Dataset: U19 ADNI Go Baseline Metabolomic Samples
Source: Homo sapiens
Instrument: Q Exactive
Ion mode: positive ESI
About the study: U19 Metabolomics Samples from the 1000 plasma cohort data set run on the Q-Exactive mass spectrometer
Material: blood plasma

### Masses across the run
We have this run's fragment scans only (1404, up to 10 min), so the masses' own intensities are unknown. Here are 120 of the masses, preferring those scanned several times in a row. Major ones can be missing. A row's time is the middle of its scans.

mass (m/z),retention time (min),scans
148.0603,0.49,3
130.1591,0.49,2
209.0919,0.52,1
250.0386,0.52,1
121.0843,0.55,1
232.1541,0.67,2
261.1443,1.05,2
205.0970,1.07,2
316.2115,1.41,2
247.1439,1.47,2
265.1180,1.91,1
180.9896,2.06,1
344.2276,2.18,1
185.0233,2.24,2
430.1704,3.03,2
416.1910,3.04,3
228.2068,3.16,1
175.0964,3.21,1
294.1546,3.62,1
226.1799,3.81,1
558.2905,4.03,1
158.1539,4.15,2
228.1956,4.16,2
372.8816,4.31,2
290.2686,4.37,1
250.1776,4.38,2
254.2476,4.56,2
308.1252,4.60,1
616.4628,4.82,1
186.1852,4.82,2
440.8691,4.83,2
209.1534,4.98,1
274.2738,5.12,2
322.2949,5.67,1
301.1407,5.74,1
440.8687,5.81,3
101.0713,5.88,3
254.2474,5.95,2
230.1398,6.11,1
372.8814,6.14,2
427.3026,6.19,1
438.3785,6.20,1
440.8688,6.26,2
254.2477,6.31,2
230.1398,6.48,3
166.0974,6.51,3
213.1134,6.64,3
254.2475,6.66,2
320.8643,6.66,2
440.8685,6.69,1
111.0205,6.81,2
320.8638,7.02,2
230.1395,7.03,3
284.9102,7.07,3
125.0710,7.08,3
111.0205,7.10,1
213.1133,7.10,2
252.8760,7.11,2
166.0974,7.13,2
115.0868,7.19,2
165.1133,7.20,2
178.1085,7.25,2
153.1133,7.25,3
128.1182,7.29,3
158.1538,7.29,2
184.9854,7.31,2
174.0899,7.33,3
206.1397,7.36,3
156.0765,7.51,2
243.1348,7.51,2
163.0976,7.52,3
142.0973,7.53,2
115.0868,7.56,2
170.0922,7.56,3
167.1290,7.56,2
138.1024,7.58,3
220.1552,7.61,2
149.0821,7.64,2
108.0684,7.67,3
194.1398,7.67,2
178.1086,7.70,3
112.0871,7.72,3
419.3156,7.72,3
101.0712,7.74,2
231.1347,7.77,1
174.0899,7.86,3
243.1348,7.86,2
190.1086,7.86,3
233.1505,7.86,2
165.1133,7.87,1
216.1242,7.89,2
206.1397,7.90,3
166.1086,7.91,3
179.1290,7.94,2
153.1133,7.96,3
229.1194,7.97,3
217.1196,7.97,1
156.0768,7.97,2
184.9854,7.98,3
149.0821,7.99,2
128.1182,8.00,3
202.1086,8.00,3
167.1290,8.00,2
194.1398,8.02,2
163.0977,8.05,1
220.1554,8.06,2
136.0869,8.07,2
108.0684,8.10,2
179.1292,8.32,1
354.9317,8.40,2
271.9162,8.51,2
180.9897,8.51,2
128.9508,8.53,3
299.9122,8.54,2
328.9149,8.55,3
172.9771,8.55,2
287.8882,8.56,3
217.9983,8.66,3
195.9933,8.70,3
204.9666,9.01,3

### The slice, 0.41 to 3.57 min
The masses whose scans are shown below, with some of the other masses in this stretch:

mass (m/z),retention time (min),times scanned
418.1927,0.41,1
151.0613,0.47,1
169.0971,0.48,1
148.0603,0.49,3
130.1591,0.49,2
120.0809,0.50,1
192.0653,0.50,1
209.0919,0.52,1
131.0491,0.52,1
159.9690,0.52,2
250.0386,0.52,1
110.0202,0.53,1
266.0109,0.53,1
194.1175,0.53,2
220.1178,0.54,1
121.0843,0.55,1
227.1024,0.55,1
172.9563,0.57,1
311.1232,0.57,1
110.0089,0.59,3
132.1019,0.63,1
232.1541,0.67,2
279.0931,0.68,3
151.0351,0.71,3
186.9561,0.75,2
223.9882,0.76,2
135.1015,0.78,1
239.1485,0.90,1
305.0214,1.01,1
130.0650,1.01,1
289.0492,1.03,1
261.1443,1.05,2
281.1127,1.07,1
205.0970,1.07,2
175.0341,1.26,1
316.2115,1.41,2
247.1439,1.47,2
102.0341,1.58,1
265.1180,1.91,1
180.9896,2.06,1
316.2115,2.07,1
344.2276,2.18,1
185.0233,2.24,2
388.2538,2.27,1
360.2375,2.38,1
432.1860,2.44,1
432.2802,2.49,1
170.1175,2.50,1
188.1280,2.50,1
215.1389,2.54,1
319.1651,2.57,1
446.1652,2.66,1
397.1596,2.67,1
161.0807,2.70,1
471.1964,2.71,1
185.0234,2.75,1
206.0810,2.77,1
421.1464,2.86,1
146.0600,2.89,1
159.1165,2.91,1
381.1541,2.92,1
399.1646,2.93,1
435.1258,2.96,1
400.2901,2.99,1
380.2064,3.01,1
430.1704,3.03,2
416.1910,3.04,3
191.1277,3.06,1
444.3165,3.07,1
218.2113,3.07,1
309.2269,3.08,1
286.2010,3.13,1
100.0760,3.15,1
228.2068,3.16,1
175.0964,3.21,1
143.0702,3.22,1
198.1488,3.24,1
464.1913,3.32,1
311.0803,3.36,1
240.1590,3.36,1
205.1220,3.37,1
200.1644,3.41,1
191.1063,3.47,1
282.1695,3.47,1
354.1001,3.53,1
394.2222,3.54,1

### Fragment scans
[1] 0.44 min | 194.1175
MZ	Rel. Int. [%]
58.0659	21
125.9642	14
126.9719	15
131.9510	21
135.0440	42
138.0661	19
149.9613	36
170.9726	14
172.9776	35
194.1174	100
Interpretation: Ion formula C11H16NO2+; adduct and structure open. This scan alone may not settle the call.

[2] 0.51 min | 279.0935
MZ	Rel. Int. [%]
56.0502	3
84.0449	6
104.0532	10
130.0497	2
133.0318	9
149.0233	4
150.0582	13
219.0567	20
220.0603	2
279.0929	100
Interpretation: Fragments with one fitting formula: 130.0497 C5H8NO3+.

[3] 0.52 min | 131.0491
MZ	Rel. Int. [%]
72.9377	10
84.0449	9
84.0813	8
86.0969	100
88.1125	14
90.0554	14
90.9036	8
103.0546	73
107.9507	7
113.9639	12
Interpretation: Neutral losses: CO to 103.0546. Fragments with one fitting formula: 103.0546 C8H7+, 84.0813 C5H10N+.

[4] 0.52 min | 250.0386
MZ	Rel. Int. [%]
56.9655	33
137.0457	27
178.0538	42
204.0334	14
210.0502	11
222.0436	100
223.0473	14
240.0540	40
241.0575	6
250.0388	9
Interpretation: Probably not a sample metabolite as such: calcium adduct ion, CaC10H12NO4+.

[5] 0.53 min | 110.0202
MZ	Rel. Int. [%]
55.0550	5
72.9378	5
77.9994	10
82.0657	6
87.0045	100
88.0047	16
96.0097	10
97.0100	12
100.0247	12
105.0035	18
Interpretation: Reads as inorganic or metal-containing ion.

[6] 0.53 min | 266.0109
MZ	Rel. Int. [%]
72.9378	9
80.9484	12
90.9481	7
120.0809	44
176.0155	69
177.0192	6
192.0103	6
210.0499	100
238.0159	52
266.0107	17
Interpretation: Probably not a sample metabolite as such: iron adduct ion, FeC10H12NO4+. This scan alone may not settle the call.

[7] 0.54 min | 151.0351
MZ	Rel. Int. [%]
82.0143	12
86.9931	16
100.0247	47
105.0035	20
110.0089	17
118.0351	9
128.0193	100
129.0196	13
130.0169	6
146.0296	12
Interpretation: Probably not a sample metabolite as such: magnesium adduct ion, MgC5H7N2O2+.

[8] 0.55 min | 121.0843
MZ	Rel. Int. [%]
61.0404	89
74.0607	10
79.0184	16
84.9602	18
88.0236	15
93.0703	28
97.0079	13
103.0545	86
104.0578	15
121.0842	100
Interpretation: No confident match or formula.

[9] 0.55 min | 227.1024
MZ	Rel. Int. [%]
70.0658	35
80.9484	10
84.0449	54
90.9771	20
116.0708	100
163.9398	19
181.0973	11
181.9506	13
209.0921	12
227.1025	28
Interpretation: [M+H]+ of C10H14N2O4; a weak lead is PyroGlu-Pro, O=C1CCC(C(=O)N2CCCC2C(=O)O)N1 or something close to it.
Possible structures (probability): PyroGlu-Pro, O=C1CCC(C(=O)N2CCCC2C(=O)O)N1 as [M+H]+ (0.14) | CC1=NC(C(=O)N2CCCC2C(=O)O)CO1 as [M+H]+ (0.05) | Glu-Pro, NC(CCC(=O)O)C(=O)N1CCCC1C(=O)O as [M+H-H2O]+ (0.05) | not listed (0.76)
Peaks: 227.1025 C10H15N2O4+ (precursor) | 209.0921 C10H13N2O3+ loss of H2O | 181.0973 C9H13N2O2+ loss of CH2O2 | 116.0708 C5H10NO2+ loss of C5H5NO2 | 84.0449 C4H6NO+ loss of C6H9NO3 | 70.0658 C4H8N+ loss of C6H7NO4

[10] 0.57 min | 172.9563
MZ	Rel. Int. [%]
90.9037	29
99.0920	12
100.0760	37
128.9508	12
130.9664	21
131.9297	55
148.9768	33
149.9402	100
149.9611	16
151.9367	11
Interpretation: Reads as inorganic or metal-containing ion.

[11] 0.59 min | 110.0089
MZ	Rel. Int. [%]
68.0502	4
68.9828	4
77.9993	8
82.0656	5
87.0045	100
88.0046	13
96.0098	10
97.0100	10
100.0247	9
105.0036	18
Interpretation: Probably not a sample metabolite as such: magnesium adduct ion, MgC3H4NO2+.

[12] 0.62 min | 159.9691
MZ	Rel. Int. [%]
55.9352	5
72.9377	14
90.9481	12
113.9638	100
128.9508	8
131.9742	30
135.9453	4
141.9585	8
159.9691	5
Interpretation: Reads as inorganic or metal-containing ion.

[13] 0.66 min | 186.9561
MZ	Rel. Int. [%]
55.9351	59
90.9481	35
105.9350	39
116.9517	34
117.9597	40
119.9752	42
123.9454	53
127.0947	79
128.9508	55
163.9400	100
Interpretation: Reads as inorganic or metal-containing ion.

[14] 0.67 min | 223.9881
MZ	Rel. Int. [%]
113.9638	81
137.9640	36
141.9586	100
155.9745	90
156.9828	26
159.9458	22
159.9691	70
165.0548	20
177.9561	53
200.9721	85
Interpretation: Reads as inorganic or metal-containing ion.

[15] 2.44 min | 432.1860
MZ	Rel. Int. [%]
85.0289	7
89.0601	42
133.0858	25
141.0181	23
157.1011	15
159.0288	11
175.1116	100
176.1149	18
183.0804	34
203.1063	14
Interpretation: Likely formula C19H26O10 ([M+NH4]+, ion C19H30NO10+).
Peaks: 203.1063 C13H15O2+ | 183.0804 C13H11O+ | 175.1116 C12H15O+ | 159.0288 C6H7O5+ | 157.1011 C12H13+ | 141.0181 C6H5O4+ | 133.0858 C6H13O3+ | 89.0601 C4H9O2+ | 85.0289 C4H5O2+

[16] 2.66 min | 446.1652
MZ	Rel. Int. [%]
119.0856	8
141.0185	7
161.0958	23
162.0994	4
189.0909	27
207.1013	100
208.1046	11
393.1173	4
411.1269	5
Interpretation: Likely formula C19H24O11 ([M+NH4]+, ion C19H28NO11+).
Peaks: 393.1173 C19H21O9+ loss of 2 H2O + NH3 | 207.1013 C12H15O3+ | 189.0909 C12H13O2+ | 161.0958 C11H13O+ | 141.0185 C6H5O4+ | 119.0856 C9H11+

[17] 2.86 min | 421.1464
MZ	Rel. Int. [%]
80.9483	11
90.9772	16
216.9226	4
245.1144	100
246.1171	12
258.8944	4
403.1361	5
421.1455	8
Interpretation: Likely formula C19H26O9 ([M+Na]+, ion C19H26NaO9+).
Peaks: 421.1455 C19H26NaO9+ (precursor) | 403.1361 C19H24NaO8+ loss of H2O | 245.1144 C13H18NaO3+ loss of C6H8O6

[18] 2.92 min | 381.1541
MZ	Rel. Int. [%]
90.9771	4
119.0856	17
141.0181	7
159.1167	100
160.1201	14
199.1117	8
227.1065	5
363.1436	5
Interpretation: Ion formula C19H25O8+; adduct and structure open.
Peaks: 363.1436 C19H23O7+ loss of H2O | 227.1065 C15H15O2+ loss of C4H10O6 | 199.1117 C14H15O+ loss of C5H10O7 | 159.1167 C12H15+ | 141.0181 C6H5O4+ | 119.0856 C9H11+

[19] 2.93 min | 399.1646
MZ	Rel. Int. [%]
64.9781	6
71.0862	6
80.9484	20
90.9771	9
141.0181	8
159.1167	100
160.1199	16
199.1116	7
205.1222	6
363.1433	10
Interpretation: Elutes with scan 17, and together they fit one molecule, C19H26O9, as [M+Na]+ there and [M+H]+ here. That would make the ion C19H27O9+.
Peaks: 363.1433 C19H23O7+ loss of 2 H2O | 205.1222 C13H17O2+ loss of C6H10O7 | 199.1116 C14H15O+ | 159.1167 C12H15+ | 141.0181 C6H5O4+ | 71.0862 C5H11+

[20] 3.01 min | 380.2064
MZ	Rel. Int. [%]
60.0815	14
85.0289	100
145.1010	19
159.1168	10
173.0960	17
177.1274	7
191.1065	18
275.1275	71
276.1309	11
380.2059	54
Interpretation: Likely formula C20H29NO6 ([M+H]+, ion C20H30NO6+).
Possible structures for C20H29NO6 [M+H]+ (probability): CC(Cc1ccc(C(C)C(=O)O)cc1)C(=O)OC(CC(=O)[O-])C[N+](C)(C)C (in silico) (0.12) | CC(Cc1ccc(C(C)C(=O)OC(CC(=O)[O-])C[N+](C)(C)C)cc1)C(=O)O (in silico) (0.06) | not listed (0.82)
Peaks: 380.2059 C20H30NO6+ (precursor) | 275.1275 C16H19O4+ loss of C4H11NO2 | 191.1065 C12H15O2+ loss of C8H15NO4 | 177.1274 C12H17O+ | 173.0960 C12H13O+ | 159.1168 C12H15+ | 145.1010 C11H13+ | 85.0289 C4H5O2+ | 60.0815 C3H10N+

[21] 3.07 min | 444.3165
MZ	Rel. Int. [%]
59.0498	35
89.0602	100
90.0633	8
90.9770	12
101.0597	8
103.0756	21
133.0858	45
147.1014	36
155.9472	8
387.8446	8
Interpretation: Likely formula C20H42O9 ([M+NH4]+, ion C20H46NO9+).
Peaks: 147.1014 C7H15O3+ | 133.0858 C6H13O3+ | 103.0756 C5H11O2+ | 101.0597 C5H9O2+ | 89.0602 C4H9O2+ | 59.0498 C3H7O+

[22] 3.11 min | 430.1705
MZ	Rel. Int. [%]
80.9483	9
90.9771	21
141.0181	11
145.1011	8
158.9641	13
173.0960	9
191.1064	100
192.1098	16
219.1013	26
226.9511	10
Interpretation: Likely formula C19H24O10 ([M+NH4]+, ion C19H28NO10+).
Peaks: 219.1013 C13H15O3+ | 191.1064 C12H15O2+ | 173.0960 C12H13O+ | 145.1011 C11H13+ | 141.0181 C6H5O4+

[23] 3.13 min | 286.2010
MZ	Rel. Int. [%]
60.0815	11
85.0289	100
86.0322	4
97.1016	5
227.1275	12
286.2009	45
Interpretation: Ion formula C15H28NO4+; adduct and structure open.
Peaks: 286.2009 C15H28NO4+ (precursor) | 227.1275 C12H19O4+ loss of C3H9N | 97.1016 C7H13+ loss of C8H15NO4 | 85.0289 C4H5O2+ | 60.0815 C3H10N+

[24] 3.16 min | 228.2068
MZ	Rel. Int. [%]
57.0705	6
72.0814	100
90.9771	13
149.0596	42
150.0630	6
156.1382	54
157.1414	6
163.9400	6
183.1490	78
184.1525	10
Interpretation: Ion formula C12H26N3O+; adduct and structure open.
Peaks: 183.1490 C10H19N2O+ loss of C2H7N | 156.1382 C9H18NO+ loss of C3H8N2 | 72.0814 C4H10N+ loss of C8H16N2O | 57.0705 C4H9+ loss of C8H17N3O

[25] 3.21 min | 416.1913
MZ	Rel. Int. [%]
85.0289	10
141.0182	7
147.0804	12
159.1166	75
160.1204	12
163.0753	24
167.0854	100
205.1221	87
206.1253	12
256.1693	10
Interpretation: Likely formula C19H26O9 ([M+NH4]+, ion C19H30NO9+).
Peaks: 256.1693 C17H22NO+ | 205.1221 C13H17O2+ | 167.0854 C13H11+ | 163.0753 C10H11O2+ | 159.1166 C12H15+ | 147.0804 C10H11O+ | 141.0182 C6H5O4+ | 85.0289 C4H5O2+

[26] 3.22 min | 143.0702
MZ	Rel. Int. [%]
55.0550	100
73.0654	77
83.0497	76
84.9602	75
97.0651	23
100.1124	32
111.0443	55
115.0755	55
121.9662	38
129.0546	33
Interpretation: Ion formula C7H11O3+; adduct and structure open. May be an in-source fragment.
Peaks: 129.0546 C6H9O3+ loss of CH2 | 115.0755 C6H11O2+ loss of CO | 111.0443 C6H7O2+ loss of CH4O | 97.0651 C6H9O+ loss of CH2O2 | 83.0497 C5H7O+ loss of C2H4O2 | 73.0654 C4H9O+ loss of C3H2O2 | 55.0550 C4H7+ loss of C3H4O3

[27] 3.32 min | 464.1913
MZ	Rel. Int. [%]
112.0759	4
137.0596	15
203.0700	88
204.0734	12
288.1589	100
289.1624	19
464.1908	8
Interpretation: Likely formula C23H29NO9 ([M+H]+, ion C23H30NO9+).
Possible structures for C23H29NO9 [M+H]+ (probability): COc1cc(C=CC=CC(=O)N2CCCCC2)ccc1OC1OC(C(=O)O)C(O)C(O)C1O (in silico) (0.21) | COc1ccc(C=CC=CC(=O)N2CCCCC2)cc1OC1OC(C(=O)O)C(O)C(O)C1O (in silico) (0.03) | not listed (0.76)
Peaks: 464.1908 C23H30NO9+ (precursor) | 288.1589 C17H22NO3+ loss of C6H8O6 | 203.0700 C12H11O3+ | 137.0596 C8H9O2+ | 112.0759 C6H10NO+

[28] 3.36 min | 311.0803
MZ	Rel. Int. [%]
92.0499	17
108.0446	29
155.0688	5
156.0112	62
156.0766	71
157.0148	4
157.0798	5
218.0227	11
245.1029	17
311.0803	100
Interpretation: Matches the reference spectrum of Sulfadimethoxine. Formula C12H14N4O4S, ion [M+H]+, structure c1c(NS(=O)(=O)c2ccc(N)cc2)nc(OC)nc1OC. Could also be Sulfadoxine (COc1ncnc(NS(=O)(=O)c2ccc(N)cc2)c1OC).
Peaks: 311.0803 C12H15N4O4S+ (precursor) | 245.1029 C12H13N4O2+ loss of H2O2S | 218.0227 C6H8N3O4S+ loss of C6H7N | 156.0766 C6H10N3O2+ loss of C6H5NO2S | 156.0112 C6H6NO2S+ loss of C6H9N3O2 | 108.0446 C6H6NO+ | 92.0499 C6H6N+

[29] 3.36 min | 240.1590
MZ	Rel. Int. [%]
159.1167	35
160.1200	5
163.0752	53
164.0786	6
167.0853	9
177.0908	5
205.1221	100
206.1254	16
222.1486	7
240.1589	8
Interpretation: [M+NH4]+ of C13H18O3, probably 2-Hydroxyibuprofen, CC(C(=O)O)c1ccc(CC(C)(C)O)cc1.
Possible structures for C13H18O3 [M+NH4]+ (probability): 2-Hydroxyibuprofen, CC(C(=O)O)c1ccc(CC(C)(C)O)cc1 (0.82) | not listed (0.18)
Peaks: 240.1589 C13H22NO3+ (precursor) | 222.1486 C13H20NO2+ loss of H2O | 205.1221 C13H17O2+ loss of H2O + NH3 | 177.0908 C11H13O2+ | 163.0752 C10H11O2+ | 159.1167 C12H15+

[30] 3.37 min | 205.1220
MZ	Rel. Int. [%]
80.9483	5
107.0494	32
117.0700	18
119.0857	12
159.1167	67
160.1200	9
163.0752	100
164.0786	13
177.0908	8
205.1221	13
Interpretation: Comes out with scan 29, and together they fit one molecule, C13H18O3, as [M+NH4]+ there and [M+H-H2O]+ here. The ion is then C13H17O2+.
Peaks: 205.1221 C13H17O2+ (precursor) | 177.0908 C11H13O2+ loss of C2H4 | 163.0752 C10H11O2+ loss of C3H6 | 159.1167 C12H15+ loss of CH2O2 | 119.0857 C9H11+ loss of C4H6O2 | 117.0700 C9H9+ loss of C4H8O2 | 107.0494 C7H7O+ loss of C6H10O

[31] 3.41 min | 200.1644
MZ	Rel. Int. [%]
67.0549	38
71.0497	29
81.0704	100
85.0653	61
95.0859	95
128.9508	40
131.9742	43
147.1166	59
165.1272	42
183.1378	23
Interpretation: Ion formula C11H22NO2+; adduct and structure open.
Peaks: 183.1378 C11H19O2+ loss of NH3 | 165.1272 C11H17O+ loss of H2O + NH3 | 147.1166 C11H15+ loss of 2 H2O + NH3 | 95.0859 C7H11+ loss of C4H11NO2 | 85.0653 C5H9O+ loss of C6H13NO | 81.0704 C6H9+ loss of C5H13NO2 | 71.0497 C4H7O+ loss of C7H15NO | 67.0549 C5H7+ loss of C6H15NO2

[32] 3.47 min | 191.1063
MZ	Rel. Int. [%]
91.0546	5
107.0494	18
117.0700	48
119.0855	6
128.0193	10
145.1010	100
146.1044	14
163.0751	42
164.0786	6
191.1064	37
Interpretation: Ion formula C12H15O2+; adduct and structure open.
Peaks: 191.1064 C12H15O2+ (precursor) | 163.0751 C10H11O2+ loss of C2H4 | 145.1010 C11H13+ loss of CH2O2 | 119.0855 C9H11+ loss of C3H4O2 | 117.0700 C9H9+ loss of C3H6O2 | 107.0494 C7H7O+ loss of C5H8O | 91.0546 C7H7+ loss of C5H8O2

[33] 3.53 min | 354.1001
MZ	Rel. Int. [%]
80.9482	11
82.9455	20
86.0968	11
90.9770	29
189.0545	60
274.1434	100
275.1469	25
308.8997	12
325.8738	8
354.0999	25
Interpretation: Likely formula C16H19NO6S ([M+H]+, ion C16H20NO6S+).
Possible structures for C16H19NO6S [M+H]+ (probability): O=C(C=CC=Cc1ccc(O)c(OS(=O)(=O)O)c1)N1CCCCC1 (in silico) (0.11) | O=C(C=CC=Cc1ccc(OS(=O)(=O)O)c(O)c1)N1CCCCC1 (in silico) (0.09) | not listed (0.80)
Peaks: 354.0999 C16H20NO6S+ (precursor) | 274.1434 C16H20NO3+ loss of SO3 | 189.0545 C11H9O3+ loss of C5H11NO3S | 86.0968 C5H12N+

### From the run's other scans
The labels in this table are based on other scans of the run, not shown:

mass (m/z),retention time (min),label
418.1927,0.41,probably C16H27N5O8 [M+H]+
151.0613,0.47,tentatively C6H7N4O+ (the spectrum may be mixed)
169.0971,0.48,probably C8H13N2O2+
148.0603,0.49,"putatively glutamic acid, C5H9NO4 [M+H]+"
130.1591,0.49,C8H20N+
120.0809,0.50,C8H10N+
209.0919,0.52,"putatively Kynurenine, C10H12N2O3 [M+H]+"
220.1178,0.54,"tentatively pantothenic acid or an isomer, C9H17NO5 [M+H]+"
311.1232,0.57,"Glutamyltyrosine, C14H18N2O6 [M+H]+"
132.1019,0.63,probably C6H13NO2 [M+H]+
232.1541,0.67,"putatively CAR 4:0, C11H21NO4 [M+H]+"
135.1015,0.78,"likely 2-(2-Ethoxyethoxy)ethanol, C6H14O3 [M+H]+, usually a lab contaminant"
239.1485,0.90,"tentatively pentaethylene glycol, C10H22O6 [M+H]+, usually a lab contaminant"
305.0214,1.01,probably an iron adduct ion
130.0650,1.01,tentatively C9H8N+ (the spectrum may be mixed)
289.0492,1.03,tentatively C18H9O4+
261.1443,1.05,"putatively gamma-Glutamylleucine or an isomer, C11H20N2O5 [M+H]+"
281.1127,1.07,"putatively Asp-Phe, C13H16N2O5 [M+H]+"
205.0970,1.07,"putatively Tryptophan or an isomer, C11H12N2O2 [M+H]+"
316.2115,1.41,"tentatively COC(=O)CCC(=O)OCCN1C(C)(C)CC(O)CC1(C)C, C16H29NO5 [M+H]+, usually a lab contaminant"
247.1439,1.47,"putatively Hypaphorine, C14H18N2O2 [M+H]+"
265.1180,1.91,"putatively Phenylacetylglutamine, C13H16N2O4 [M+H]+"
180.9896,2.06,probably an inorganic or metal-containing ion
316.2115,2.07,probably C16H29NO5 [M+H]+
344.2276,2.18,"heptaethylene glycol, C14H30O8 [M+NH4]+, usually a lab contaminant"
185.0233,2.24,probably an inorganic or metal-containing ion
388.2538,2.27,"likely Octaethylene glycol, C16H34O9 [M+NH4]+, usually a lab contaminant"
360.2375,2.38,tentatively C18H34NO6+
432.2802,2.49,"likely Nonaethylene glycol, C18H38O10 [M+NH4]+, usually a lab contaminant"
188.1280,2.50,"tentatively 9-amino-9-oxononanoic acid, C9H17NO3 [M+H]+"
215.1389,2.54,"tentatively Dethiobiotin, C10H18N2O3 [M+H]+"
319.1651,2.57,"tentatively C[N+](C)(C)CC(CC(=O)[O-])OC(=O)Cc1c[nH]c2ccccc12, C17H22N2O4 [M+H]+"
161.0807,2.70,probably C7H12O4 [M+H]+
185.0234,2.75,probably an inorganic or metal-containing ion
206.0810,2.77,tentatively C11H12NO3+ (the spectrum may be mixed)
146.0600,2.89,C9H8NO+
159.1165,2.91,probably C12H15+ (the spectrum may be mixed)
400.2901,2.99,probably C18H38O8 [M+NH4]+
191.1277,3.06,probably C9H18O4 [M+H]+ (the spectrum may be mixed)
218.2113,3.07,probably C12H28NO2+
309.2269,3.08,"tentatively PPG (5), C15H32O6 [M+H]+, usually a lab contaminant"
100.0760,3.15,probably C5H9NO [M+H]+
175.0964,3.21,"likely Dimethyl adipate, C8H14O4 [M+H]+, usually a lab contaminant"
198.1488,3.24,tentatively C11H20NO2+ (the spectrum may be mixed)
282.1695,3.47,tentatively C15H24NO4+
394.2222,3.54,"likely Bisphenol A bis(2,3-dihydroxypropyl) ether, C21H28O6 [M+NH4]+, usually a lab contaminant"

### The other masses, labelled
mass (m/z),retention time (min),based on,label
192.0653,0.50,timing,probably [M+H-NH3]+ of the molecule that gives 209.0919 (putatively Kynurenine)
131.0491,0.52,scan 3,unassigned
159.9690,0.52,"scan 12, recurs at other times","probably an inorganic or metal-containing ion (perhaps background, or a peak's tail)"
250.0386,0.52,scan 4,probably a calcium adduct ion
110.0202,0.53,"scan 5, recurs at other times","probably an inorganic or metal-containing ion (perhaps background, or a peak's tail)"
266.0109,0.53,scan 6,probably an iron adduct ion
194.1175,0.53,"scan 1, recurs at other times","probably C11H16NO2+ (perhaps background, or a peak's tail)"
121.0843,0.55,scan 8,unassigned
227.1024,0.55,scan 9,"tentatively PyroGlu-Pro or an isomer, C10H14N2O4 [M+H]+"
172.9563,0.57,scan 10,probably an inorganic or metal-containing ion
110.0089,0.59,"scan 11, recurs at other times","probably a magnesium adduct ion (perhaps background, or a peak's tail)"
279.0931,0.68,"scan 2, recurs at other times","unassigned (perhaps background, or a peak's tail)"
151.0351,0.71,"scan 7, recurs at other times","probably a magnesium adduct ion (perhaps background, or a peak's tail)"
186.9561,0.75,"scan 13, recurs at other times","probably an inorganic or metal-containing ion (perhaps background, or a peak's tail)"
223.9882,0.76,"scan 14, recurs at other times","probably an inorganic or metal-containing ion (perhaps background, or a peak's tail)"
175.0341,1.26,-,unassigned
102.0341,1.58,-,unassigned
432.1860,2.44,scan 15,probably C19H26O10 [M+NH4]+
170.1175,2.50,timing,probably [M+H-H2O]+ of the molecule that gives 188.1280 (tentatively 9-amino-9-oxononanoic acid)
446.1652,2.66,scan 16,probably C19H24O11 [M+NH4]+
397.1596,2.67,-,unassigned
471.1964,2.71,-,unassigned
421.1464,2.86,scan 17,probably C19H26O9 [M+Na]+
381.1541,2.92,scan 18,C19H25O8+
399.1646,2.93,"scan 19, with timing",probably [M+H]+ of the molecule that gives 421.1464 (C19H26O9)
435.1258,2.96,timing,probably [M+Na]+ of the molecule that gives 430.1704 (C19H24O10)
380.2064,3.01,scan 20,probably C20H29NO6 [M+H]+
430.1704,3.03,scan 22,probably C19H24O10 [M+NH4]+
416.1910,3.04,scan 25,probably C19H26O9 [M+NH4]+
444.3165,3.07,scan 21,probably C20H42O9 [M+NH4]+
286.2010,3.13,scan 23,C15H28NO4+
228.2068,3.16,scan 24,C12H26N3O+
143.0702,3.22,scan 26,C7H11O3+
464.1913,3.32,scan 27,probably C23H29NO9 [M+H]+
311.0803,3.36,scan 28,"putatively Sulfadimethoxine or an isomer, C12H14N4O4S [M+H]+, often an added standard"
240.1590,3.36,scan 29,"likely 2-Hydroxyibuprofen, C13H18O3 [M+NH4]+"
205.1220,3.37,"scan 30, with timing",probably [M+H-H2O]+ of the molecule that gives 240.1590 (likely 2-Hydroxyibuprofen)
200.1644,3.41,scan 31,C11H22NO2+
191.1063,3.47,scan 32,C12H15O2+
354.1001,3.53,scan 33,probably C16H19NO6S [M+H]+

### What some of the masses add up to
- At 0.52 min, 2 masses probably come from one molecule, putatively Kynurenine (C10H12N2O3): 209.0919 [M+H]+ and 192.0653 [M+H-NH3]+.
- At 2.50 min, 2 masses probably come from one molecule, tentatively 9-amino-9-oxononanoic acid (C9H17NO3): 188.1280 [M+H]+ and 170.1175 [M+H-H2O]+.
- At 2.86 min, 2 masses probably come from one molecule, C19H26O9: 421.1464 [M+Na]+ and 399.1646 [M+H]+.
- At 3.03 min, 2 masses probably come from one molecule, C19H24O10: 430.1704 [M+NH4]+ and 435.1258 [M+Na]+.
- At 3.36 min, 2 masses probably come from one molecule, likely 2-Hydroxyibuprofen (C13H18O3): 240.1590 [M+NH4]+ and 205.1220 [M+H-H2O]+.